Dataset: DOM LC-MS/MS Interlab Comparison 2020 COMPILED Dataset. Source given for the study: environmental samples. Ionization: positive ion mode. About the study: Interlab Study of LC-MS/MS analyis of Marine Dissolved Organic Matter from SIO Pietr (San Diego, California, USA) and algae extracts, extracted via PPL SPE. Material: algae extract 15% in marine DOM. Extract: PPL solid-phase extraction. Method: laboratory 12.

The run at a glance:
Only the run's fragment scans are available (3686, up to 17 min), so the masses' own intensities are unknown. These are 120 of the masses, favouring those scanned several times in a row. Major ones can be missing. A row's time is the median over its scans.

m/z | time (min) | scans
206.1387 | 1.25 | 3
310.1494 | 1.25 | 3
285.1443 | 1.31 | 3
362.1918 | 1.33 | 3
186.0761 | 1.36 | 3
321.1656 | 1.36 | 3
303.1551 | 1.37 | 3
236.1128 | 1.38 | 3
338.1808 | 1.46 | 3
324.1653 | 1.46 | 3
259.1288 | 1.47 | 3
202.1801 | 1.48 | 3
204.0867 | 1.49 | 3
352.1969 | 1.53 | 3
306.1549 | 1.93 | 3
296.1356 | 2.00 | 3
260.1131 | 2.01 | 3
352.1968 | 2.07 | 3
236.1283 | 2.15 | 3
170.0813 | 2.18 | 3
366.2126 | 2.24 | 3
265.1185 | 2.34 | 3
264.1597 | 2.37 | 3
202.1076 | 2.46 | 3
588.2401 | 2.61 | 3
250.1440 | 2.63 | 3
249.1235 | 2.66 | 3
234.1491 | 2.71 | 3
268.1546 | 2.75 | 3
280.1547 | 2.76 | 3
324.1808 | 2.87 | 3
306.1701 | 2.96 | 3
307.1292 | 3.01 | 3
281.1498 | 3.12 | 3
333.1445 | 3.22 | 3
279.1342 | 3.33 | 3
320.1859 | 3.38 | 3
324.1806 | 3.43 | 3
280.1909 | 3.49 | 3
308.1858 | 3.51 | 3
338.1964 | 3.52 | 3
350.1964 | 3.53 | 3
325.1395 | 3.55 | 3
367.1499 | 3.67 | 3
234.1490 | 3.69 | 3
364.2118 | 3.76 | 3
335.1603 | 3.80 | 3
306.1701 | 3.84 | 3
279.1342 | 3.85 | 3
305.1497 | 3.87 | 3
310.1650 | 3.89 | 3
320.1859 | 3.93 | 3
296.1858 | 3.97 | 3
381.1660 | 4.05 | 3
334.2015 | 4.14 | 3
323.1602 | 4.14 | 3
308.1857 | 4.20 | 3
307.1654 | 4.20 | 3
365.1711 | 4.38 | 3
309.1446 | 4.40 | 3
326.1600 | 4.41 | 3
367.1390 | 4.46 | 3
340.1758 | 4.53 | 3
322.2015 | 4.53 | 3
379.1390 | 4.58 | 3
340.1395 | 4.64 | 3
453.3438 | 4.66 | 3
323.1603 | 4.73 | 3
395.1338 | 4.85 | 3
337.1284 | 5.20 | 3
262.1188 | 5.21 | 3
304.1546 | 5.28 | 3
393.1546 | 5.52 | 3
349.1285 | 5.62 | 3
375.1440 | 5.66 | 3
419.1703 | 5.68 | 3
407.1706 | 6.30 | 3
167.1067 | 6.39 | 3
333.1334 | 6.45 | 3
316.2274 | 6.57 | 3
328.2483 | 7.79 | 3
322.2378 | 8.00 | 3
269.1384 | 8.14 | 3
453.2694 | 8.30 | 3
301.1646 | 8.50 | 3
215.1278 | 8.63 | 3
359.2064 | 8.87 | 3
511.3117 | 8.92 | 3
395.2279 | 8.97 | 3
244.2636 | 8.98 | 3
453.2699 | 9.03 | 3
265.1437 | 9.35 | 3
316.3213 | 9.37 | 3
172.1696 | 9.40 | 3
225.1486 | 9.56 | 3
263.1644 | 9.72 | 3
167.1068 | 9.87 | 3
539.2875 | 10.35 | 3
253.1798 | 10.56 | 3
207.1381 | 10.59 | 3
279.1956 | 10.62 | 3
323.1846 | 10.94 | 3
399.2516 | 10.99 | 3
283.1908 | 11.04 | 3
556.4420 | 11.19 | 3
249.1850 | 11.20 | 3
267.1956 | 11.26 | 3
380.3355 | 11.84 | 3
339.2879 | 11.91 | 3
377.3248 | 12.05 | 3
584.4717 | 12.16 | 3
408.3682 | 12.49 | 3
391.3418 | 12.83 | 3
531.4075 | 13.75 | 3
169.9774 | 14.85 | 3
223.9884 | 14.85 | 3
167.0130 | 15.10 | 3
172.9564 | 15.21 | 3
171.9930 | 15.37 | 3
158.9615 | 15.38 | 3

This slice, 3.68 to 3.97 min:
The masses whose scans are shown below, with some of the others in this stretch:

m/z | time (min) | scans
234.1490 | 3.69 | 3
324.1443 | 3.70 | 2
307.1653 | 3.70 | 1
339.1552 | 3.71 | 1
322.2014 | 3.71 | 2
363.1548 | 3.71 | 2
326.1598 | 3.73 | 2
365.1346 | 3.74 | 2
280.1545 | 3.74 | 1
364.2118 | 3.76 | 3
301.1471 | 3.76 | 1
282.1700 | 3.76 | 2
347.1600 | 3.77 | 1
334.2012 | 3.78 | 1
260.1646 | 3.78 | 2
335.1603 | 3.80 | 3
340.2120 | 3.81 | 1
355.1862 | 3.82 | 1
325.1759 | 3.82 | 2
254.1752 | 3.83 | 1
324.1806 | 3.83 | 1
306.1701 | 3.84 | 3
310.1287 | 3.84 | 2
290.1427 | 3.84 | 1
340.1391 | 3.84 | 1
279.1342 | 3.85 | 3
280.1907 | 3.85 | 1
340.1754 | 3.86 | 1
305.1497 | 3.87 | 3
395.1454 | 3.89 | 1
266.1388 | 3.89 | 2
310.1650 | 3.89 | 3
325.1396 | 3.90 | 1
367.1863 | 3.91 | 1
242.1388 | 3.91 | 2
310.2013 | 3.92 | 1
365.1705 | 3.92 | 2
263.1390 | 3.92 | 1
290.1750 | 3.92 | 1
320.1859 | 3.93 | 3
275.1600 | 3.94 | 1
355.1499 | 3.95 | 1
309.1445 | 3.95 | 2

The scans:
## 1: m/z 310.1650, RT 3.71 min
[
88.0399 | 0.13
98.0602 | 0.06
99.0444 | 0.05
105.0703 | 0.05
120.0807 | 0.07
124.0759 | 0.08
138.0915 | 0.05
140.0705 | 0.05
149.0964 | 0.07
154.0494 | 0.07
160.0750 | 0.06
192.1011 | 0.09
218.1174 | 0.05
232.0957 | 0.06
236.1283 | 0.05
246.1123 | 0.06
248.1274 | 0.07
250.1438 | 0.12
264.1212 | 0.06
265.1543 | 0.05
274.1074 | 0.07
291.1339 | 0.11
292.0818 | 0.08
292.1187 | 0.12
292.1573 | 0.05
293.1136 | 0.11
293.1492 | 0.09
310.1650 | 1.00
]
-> Tentative composition C16H24NO5+. (p = 0.79).
Assigned peaks:
88.0399 C3H6NO2+
98.0602 C5H8NO+
99.0444 C5H7O2+
105.0703 C8H9+
120.0807 C8H10N+
124.0759 C7H10NO+
138.0915 C8H12NO+
140.0705 C7H10NO2+
149.0964 C10H13O+
154.0494 C7H8NO3+
218.1174 C13H16NO2+ loss of C3H8O3
236.1283 C13H18NO3+ loss of C3H6O2
246.1123 C14H16NO3+
250.1438 C14H20NO3+ loss of C2H4O2
310.1650 C16H24NO5+ (precursor)

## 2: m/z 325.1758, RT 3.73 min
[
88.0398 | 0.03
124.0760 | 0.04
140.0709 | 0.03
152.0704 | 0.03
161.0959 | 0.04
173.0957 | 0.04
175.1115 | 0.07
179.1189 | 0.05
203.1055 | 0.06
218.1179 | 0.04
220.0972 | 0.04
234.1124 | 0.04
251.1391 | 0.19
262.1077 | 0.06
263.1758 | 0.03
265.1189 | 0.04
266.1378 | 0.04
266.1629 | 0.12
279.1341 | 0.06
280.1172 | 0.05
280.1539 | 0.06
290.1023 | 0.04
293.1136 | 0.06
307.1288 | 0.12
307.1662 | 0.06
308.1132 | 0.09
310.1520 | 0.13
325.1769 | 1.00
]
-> Tentative composition C16H25N2O5+. (p = 0.69).
Assigned peaks:
88.0398 C3H6NO2+
124.0760 C7H10NO+
140.0709 C7H10NO2+
152.0704 C8H10NO2+
161.0959 C11H13O+
173.0957 C12H13O+
175.1115 C12H15O+
179.1189 C10H15N2O+
218.1179 C13H16NO2+
220.0972 C12H14NO3+
234.1124 C13H16NO3+ loss of C3H9NO2
251.1391 C13H19N2O3+ loss of C3H6O2
262.1077 C14H16NO4+
263.1758 C15H23N2O2+ loss of CH2O3
265.1189 C13H17N2O4+ loss of C3H8O
266.1629 C14H22N2O3+•
279.1341 C14H19N2O4+ loss of C2H6O
307.1662 C16H23N2O4+ loss of H2O
325.1769 C16H25N2O5+ (precursor)

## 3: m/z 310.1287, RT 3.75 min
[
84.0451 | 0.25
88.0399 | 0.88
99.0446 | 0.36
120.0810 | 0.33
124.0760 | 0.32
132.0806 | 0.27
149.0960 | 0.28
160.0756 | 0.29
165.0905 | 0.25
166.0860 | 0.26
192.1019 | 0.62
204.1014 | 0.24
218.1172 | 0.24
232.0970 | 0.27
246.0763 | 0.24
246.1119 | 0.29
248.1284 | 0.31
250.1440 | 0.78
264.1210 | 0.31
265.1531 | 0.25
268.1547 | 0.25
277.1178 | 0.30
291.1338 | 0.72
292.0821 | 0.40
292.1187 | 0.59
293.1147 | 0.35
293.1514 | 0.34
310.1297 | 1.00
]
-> Composition C15H20NO6+; not identified further. This scan alone may not settle the call. (p = 0.96).
Assigned peaks:
84.0451 C4H6NO+
88.0399 C3H6NO2+
99.0446 C5H7O2+
120.0810 C8H10N+
124.0760 C7H10NO+
132.0806 C9H10N+
149.0960 C10H13O+
160.0756 C10H10NO+
166.0860 C9H12NO2+
192.1019 C11H14NO2+
232.0970 C13H14NO3+ loss of C2H6O3
246.0763 C13H12NO4+
248.1284 C14H18NO3+ loss of CH2O3
292.1187 C15H18NO5+ loss of H2O
310.1297 C15H20NO6+ (precursor)

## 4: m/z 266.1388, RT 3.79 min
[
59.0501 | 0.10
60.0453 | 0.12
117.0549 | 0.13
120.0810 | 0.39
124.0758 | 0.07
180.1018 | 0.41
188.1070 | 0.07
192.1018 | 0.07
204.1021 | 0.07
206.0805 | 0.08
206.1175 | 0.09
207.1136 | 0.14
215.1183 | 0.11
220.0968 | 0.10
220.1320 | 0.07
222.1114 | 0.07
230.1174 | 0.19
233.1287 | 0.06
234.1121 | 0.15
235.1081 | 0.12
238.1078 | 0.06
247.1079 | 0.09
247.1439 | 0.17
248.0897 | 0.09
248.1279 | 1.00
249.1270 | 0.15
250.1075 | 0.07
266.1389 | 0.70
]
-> Composition C14H20NO4+; not identified further.

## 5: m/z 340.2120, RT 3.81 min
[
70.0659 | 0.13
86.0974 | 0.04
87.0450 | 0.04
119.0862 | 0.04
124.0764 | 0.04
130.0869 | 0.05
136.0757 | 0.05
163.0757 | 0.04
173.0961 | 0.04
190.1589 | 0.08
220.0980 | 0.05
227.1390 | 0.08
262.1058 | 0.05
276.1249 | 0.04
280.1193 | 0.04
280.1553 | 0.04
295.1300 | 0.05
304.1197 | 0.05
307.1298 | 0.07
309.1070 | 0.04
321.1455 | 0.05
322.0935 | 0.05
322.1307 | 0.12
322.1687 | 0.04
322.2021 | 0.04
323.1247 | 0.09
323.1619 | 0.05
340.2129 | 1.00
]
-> Tentative composition C18H30NO5+.

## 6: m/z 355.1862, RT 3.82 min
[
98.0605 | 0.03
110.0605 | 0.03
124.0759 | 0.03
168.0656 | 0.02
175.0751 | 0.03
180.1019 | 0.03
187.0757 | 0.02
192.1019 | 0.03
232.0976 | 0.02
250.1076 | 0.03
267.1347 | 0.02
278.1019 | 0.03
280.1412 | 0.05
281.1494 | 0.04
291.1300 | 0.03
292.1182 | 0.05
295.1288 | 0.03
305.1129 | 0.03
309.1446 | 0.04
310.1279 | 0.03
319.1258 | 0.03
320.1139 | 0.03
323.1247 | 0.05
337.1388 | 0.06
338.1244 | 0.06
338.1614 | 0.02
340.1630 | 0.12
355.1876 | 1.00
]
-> Neutral losses: NH3 to 338.1614, C2H6O to 309.1446. Small ions: 124.0759 C7H10NO+, 110.0605 C6H8NO+, 98.0605 C5H8NO+.

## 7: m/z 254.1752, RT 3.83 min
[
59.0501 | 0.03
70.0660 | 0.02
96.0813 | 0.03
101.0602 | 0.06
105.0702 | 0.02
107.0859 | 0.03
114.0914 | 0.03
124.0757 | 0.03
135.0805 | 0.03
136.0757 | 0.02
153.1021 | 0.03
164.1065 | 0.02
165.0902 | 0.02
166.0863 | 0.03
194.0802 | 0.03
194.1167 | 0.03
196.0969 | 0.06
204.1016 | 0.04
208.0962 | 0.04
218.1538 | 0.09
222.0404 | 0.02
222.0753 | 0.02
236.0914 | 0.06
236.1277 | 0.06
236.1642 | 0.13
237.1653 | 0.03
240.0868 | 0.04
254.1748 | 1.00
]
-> Ion C14H24NO3+, likely [M+H]+ of C14H23NO3; structure open.

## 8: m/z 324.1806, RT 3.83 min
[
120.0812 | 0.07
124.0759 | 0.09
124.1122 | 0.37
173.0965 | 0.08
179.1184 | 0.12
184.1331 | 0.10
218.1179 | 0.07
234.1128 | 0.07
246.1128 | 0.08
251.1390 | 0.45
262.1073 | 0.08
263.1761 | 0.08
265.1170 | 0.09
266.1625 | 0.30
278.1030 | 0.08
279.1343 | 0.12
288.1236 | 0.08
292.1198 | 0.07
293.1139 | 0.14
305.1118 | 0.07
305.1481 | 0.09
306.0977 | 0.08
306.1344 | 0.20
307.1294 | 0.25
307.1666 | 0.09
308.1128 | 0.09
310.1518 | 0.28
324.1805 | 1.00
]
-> Tentative composition C17H26NO5+. This ion alone may not settle the call.

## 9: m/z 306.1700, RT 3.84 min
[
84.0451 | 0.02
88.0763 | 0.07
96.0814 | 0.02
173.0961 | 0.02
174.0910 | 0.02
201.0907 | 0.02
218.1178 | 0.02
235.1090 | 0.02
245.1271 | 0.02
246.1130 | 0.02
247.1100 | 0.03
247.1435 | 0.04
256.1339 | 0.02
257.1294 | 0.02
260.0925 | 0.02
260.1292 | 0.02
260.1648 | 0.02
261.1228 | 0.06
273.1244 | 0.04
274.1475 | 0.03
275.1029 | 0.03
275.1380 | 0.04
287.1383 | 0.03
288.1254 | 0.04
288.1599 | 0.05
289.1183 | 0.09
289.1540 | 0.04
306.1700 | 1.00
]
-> Tentative composition C17H24NO4+.

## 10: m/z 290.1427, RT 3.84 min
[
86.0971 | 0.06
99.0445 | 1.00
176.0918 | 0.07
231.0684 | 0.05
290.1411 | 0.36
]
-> Tentative formulas, best first: C13H24NO4S+, score 0.59. Top candidate: [M+H]+ of C13H23NO4S. Under C13H24NO4S+: fragments: 231.0684 C10H15O4S+, 176.0918 C7H14NO4+, 99.0445 C5H7O2+, 86.0971 C5H12N+.

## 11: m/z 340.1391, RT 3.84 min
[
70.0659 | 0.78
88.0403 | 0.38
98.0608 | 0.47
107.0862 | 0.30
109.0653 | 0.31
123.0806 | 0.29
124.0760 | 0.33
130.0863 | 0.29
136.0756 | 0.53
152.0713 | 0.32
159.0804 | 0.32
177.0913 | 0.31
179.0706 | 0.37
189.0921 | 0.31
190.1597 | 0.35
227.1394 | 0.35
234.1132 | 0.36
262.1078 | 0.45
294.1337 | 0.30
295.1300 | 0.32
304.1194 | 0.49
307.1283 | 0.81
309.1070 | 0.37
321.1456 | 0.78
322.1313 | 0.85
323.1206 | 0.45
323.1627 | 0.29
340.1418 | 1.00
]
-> Ion C16H22NO7+, likely [M+H]+ of C16H21NO7; structure open. (p = 0.84).
Assigned peaks:
70.0659 C4H8N+
88.0403 C3H6NO2+
98.0608 C5H8NO+
107.0862 C8H11+
109.0653 C7H9O+
124.0760 C7H10NO+
130.0863 C6H12NO2+
136.0756 C8H10NO+
152.0713 C8H10NO2+
159.0804 C11H11O+
177.0913 C11H13O2+
179.0706 C10H11O3+
189.0921 C12H13O2+
190.1597 C13H20N+
234.1132 C13H16NO3+
262.1078 C14H16NO4+ loss of C2H6O3
294.1337 C15H20NO5+ loss of CH2O2
304.1194 C16H18NO5+ loss of 2 H2O
340.1418 C16H22NO7+ (precursor)

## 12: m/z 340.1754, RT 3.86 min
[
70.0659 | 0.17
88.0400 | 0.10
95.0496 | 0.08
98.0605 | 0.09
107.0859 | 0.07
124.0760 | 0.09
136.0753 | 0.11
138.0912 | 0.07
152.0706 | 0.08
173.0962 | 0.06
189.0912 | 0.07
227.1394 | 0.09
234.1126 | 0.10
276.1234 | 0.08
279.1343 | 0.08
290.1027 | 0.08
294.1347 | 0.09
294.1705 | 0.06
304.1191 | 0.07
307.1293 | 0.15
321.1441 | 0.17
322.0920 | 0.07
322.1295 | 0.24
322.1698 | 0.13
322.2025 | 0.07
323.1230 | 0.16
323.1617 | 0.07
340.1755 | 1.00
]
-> Composition C17H26NO6+; not identified further. This scan alone may not settle the call. (p = 0.95).
Assigned peaks:
70.0659 C4H8N+
88.0400 C3H6NO2+
95.0496 C6H7O+
98.0605 C5H8NO+
107.0859 C8H11+
124.0760 C7H10NO+
136.0753 C8H10NO+
138.0912 C8H12NO+
152.0706 C8H10NO2+
173.0962 C12H13O+
189.0912 C12H13O2+
234.1126 C13H16NO3+
276.1234 C15H18NO4+
294.1347 C15H20NO5+ loss of C2H6O
294.1705 C16H24NO4+ loss of CH2O2
340.1755 C17H26NO6+ (precursor)

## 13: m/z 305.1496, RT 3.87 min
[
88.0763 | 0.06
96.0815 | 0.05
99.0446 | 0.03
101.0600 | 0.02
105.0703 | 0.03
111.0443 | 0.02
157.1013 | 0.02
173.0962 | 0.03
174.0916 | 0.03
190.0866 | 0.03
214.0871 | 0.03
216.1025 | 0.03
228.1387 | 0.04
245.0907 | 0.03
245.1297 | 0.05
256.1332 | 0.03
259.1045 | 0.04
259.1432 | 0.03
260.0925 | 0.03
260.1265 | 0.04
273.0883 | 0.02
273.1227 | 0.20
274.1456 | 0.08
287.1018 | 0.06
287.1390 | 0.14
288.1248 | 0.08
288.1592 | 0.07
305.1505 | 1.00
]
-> Ion C16H21N2O4+, likely [M+H]+ of C16H20N2O4; structure open. (p = 0.82).
Assigned peaks:
88.0763 C4H10NO+
96.0815 C6H10N+
99.0446 C5H7O2+
101.0600 C5H9O2+
105.0703 C8H9+
111.0443 C6H7O2+
157.1013 C12H13+
173.0962 C12H13O+
174.0916 C11H12NO+
190.0866 C11H12NO2+
214.0871 C13H12NO2+ loss of C3H9NO2
216.1025 C13H14NO2+ loss of C3H7NO2
228.1387 C15H18NO+ loss of CH3NO3
245.1297 C14H17N2O2+ loss of C2H4O2
260.0925 C14H14NO4+ loss of C2H7N
287.1390 C16H19N2O3+ loss of H2O
288.1248 C16H18NO4+ loss of NH3
305.1505 C16H21N2O4+ (precursor)

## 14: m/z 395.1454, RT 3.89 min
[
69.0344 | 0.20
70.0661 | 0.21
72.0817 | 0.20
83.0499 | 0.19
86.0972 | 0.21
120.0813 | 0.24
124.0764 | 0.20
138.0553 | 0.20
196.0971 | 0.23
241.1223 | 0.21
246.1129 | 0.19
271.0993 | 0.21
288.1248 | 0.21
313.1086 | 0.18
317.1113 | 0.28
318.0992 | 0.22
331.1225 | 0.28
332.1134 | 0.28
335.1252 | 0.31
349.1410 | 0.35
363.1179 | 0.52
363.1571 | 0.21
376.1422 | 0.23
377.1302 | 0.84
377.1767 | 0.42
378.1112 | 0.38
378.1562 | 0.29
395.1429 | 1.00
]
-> Neutral losses: CH2O2 to 349.1410, C2H4O2 to 335.1252. Small ions: 138.0553 C7H8NO2+, 124.0764 C7H10NO+, 120.0813 C8H10N+, 86.0972 C5H12N+, 83.0499 C5H7O+, 69.0344 C4H5O+. Commonly read as 120.0813 (phenylalanine immonium), 86.0972 (leucine or isoleucine immonium), though other structures fit.

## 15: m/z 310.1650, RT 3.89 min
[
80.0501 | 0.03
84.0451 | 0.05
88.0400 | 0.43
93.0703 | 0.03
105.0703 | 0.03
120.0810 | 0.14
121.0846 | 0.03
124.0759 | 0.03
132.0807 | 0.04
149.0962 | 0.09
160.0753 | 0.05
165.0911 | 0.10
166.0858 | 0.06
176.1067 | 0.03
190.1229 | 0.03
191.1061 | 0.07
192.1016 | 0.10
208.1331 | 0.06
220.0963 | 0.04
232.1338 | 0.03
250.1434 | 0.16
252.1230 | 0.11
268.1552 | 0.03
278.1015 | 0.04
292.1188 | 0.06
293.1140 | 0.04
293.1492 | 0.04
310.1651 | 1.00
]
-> Composition C16H24NO5+; not identified further. (p = 1.00).
Assigned peaks:
80.0501 C5H6N+
84.0451 C4H6NO+
88.0400 C3H6NO2+
93.0703 C7H9+
105.0703 C8H9+
120.0810 C8H10N+
124.0759 C7H10NO+
132.0807 C9H10N+
149.0962 C10H13O+
160.0753 C10H10NO+
165.0911 C10H13O2+
166.0858 C9H12NO2+
176.1067 C11H14NO+
190.1229 C12H16NO+
192.1016 C11H14NO2+
208.1331 C12H18NO2+
232.1338 C14H18NO2+ loss of C2H6O3
252.1230 C13H18NO4+ loss of C3H6O
268.1552 C14H22NO4+ loss of C2H2O
310.1651 C16H24NO5+ (precursor)

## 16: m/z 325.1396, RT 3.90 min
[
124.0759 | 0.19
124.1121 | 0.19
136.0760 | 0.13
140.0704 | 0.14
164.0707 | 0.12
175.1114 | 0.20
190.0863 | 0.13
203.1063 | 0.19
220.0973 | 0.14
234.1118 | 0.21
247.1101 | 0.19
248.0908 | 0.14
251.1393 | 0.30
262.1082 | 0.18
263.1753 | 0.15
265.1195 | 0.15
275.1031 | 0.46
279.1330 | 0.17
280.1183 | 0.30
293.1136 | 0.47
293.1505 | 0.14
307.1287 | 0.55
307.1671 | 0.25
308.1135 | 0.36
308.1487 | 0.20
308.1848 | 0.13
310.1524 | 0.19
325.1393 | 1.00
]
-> Composition C15H21N2O6+; not identified further. (p = 0.98).
Assigned peaks:
124.0759 C7H10NO+
124.1121 C8H14N+
136.0760 C8H10NO+
140.0704 C7H10NO2+
164.0707 C9H10NO2+
175.1114 C12H15O+
190.0863 C11H12NO2+
220.0973 C12H14NO3+
251.1393 C13H19N2O3+ loss of C2H2O3
262.1082 C14H16NO4+ loss of CH5NO2
265.1195 C13H17N2O4+ loss of C2H4O2
275.1031 C14H15N2O4+
280.1183 C14H18NO5+ loss of CH3NO
293.1136 C14H17N2O5+ loss of CH4O
307.1287 C15H19N2O5+ loss of H2O
308.1135 C15H18NO6+ loss of NH3
325.1393 C15H21N2O6+ (precursor)
Chance of each structure for C15H17NO6 [M+NH4]+:
CCC1(O)C(=O)OCc2c1cc1n(c2=O)CCC12OCCO2, p=15%
other, p=85%

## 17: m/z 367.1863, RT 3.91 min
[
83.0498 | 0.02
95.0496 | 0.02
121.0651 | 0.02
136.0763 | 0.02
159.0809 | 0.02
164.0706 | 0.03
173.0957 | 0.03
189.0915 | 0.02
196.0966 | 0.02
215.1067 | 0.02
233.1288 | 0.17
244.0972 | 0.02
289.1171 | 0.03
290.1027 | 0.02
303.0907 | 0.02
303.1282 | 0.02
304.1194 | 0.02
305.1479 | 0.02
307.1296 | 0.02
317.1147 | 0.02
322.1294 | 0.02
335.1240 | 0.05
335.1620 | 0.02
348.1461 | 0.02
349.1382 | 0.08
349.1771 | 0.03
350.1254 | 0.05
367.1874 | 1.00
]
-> Tentative composition C18H27N2O6+. This ion alone may not settle the call. (p = 0.78).
Assigned peaks:
83.0498 C5H7O+
95.0496 C6H7O+
121.0651 C8H9O+
136.0763 C8H10NO+
159.0809 C11H11O+
164.0706 C9H10NO2+
173.0957 C12H13O+
189.0915 C12H13O2+
196.0966 C10H14NO3+
215.1067 C14H15O2+
233.1288 C13H17N2O2+
290.1027 C15H16NO5+
304.1194 C16H18NO5+
307.1296 C15H19N2O5+ loss of C3H8O
322.1294 C16H20NO6+ loss of C2H7N
335.1620 C17H23N2O5+ loss of CH4O
349.1771 C18H25N2O5+ loss of H2O
367.1874 C18H27N2O6+ (precursor)

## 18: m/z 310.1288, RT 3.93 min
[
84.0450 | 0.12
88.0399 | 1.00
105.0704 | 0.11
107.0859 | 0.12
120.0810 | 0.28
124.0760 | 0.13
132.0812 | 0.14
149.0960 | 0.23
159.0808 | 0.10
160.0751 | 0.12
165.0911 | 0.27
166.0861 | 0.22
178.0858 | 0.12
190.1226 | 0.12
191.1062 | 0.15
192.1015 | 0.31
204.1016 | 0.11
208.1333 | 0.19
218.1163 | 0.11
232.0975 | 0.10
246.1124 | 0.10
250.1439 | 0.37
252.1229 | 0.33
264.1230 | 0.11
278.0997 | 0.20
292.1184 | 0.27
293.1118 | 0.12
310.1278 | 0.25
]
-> Composition C15H20NO6+; not identified further. (p = 1.00).
Assigned peaks:
84.0450 C4H6NO+
88.0399 C3H6NO2+
105.0704 C8H9+
107.0859 C8H11+
120.0810 C8H10N+
124.0760 C7H10NO+
132.0812 C9H10N+
149.0960 C10H13O+
159.0808 C11H11O+
165.0911 C10H13O2+
166.0861 C9H12NO2+
178.0858 C10H12NO2+
190.1226 C12H16NO+
204.1016 C12H14NO2+
208.1333 C12H18NO2+
232.0975 C13H14NO3+ loss of C2H6O3
246.1124 C14H16NO3+ loss of CH2O2 + H2O
252.1229 C13H18NO4+ loss of C2H2O2
264.1230 C14H18NO4+ loss of CH2O2
292.1184 C15H18NO5+ loss of H2O
310.1278 C15H20NO6+ (precursor)

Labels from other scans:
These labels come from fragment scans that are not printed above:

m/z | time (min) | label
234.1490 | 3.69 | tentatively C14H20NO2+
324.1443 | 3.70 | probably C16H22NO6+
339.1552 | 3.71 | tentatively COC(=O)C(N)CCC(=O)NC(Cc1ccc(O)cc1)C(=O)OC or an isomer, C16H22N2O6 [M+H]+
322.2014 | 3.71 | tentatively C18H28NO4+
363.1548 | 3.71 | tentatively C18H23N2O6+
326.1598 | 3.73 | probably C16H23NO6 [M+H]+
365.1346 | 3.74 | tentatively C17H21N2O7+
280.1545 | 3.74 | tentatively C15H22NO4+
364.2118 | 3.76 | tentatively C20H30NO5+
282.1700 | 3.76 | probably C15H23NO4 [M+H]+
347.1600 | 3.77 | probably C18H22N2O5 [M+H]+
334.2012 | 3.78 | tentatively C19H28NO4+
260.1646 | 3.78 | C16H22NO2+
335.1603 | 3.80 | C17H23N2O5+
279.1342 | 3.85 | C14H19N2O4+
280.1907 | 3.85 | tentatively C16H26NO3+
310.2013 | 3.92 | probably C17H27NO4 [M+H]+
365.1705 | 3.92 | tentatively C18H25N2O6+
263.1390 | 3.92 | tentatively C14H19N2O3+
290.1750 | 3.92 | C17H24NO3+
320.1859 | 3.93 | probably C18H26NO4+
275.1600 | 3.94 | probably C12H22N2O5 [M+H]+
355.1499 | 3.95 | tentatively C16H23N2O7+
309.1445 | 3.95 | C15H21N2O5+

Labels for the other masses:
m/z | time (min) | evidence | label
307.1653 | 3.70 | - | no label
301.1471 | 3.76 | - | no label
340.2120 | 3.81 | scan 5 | tentatively C18H30NO5+
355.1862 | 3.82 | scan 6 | no label
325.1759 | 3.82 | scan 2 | tentatively C16H25N2O5+
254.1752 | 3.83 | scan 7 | probably C14H23NO3 [M+H]+
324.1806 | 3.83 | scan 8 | tentatively C17H26NO5+
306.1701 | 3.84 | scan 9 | tentatively C17H24NO4+
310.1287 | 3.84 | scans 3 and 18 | probably C15H20NO6+
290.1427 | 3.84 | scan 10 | no label
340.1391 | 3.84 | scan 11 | probably C16H21NO7 [M+H]+
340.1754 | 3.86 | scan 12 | probably C17H26NO6+
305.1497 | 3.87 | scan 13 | probably C16H20N2O4 [M+H]+
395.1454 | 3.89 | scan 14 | no label
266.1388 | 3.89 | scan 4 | probably C14H20NO4+
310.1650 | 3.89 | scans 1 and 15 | tentatively C16H24NO5+
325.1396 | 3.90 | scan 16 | C15H21N2O6+
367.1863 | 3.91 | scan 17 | tentatively C18H27N2O6+
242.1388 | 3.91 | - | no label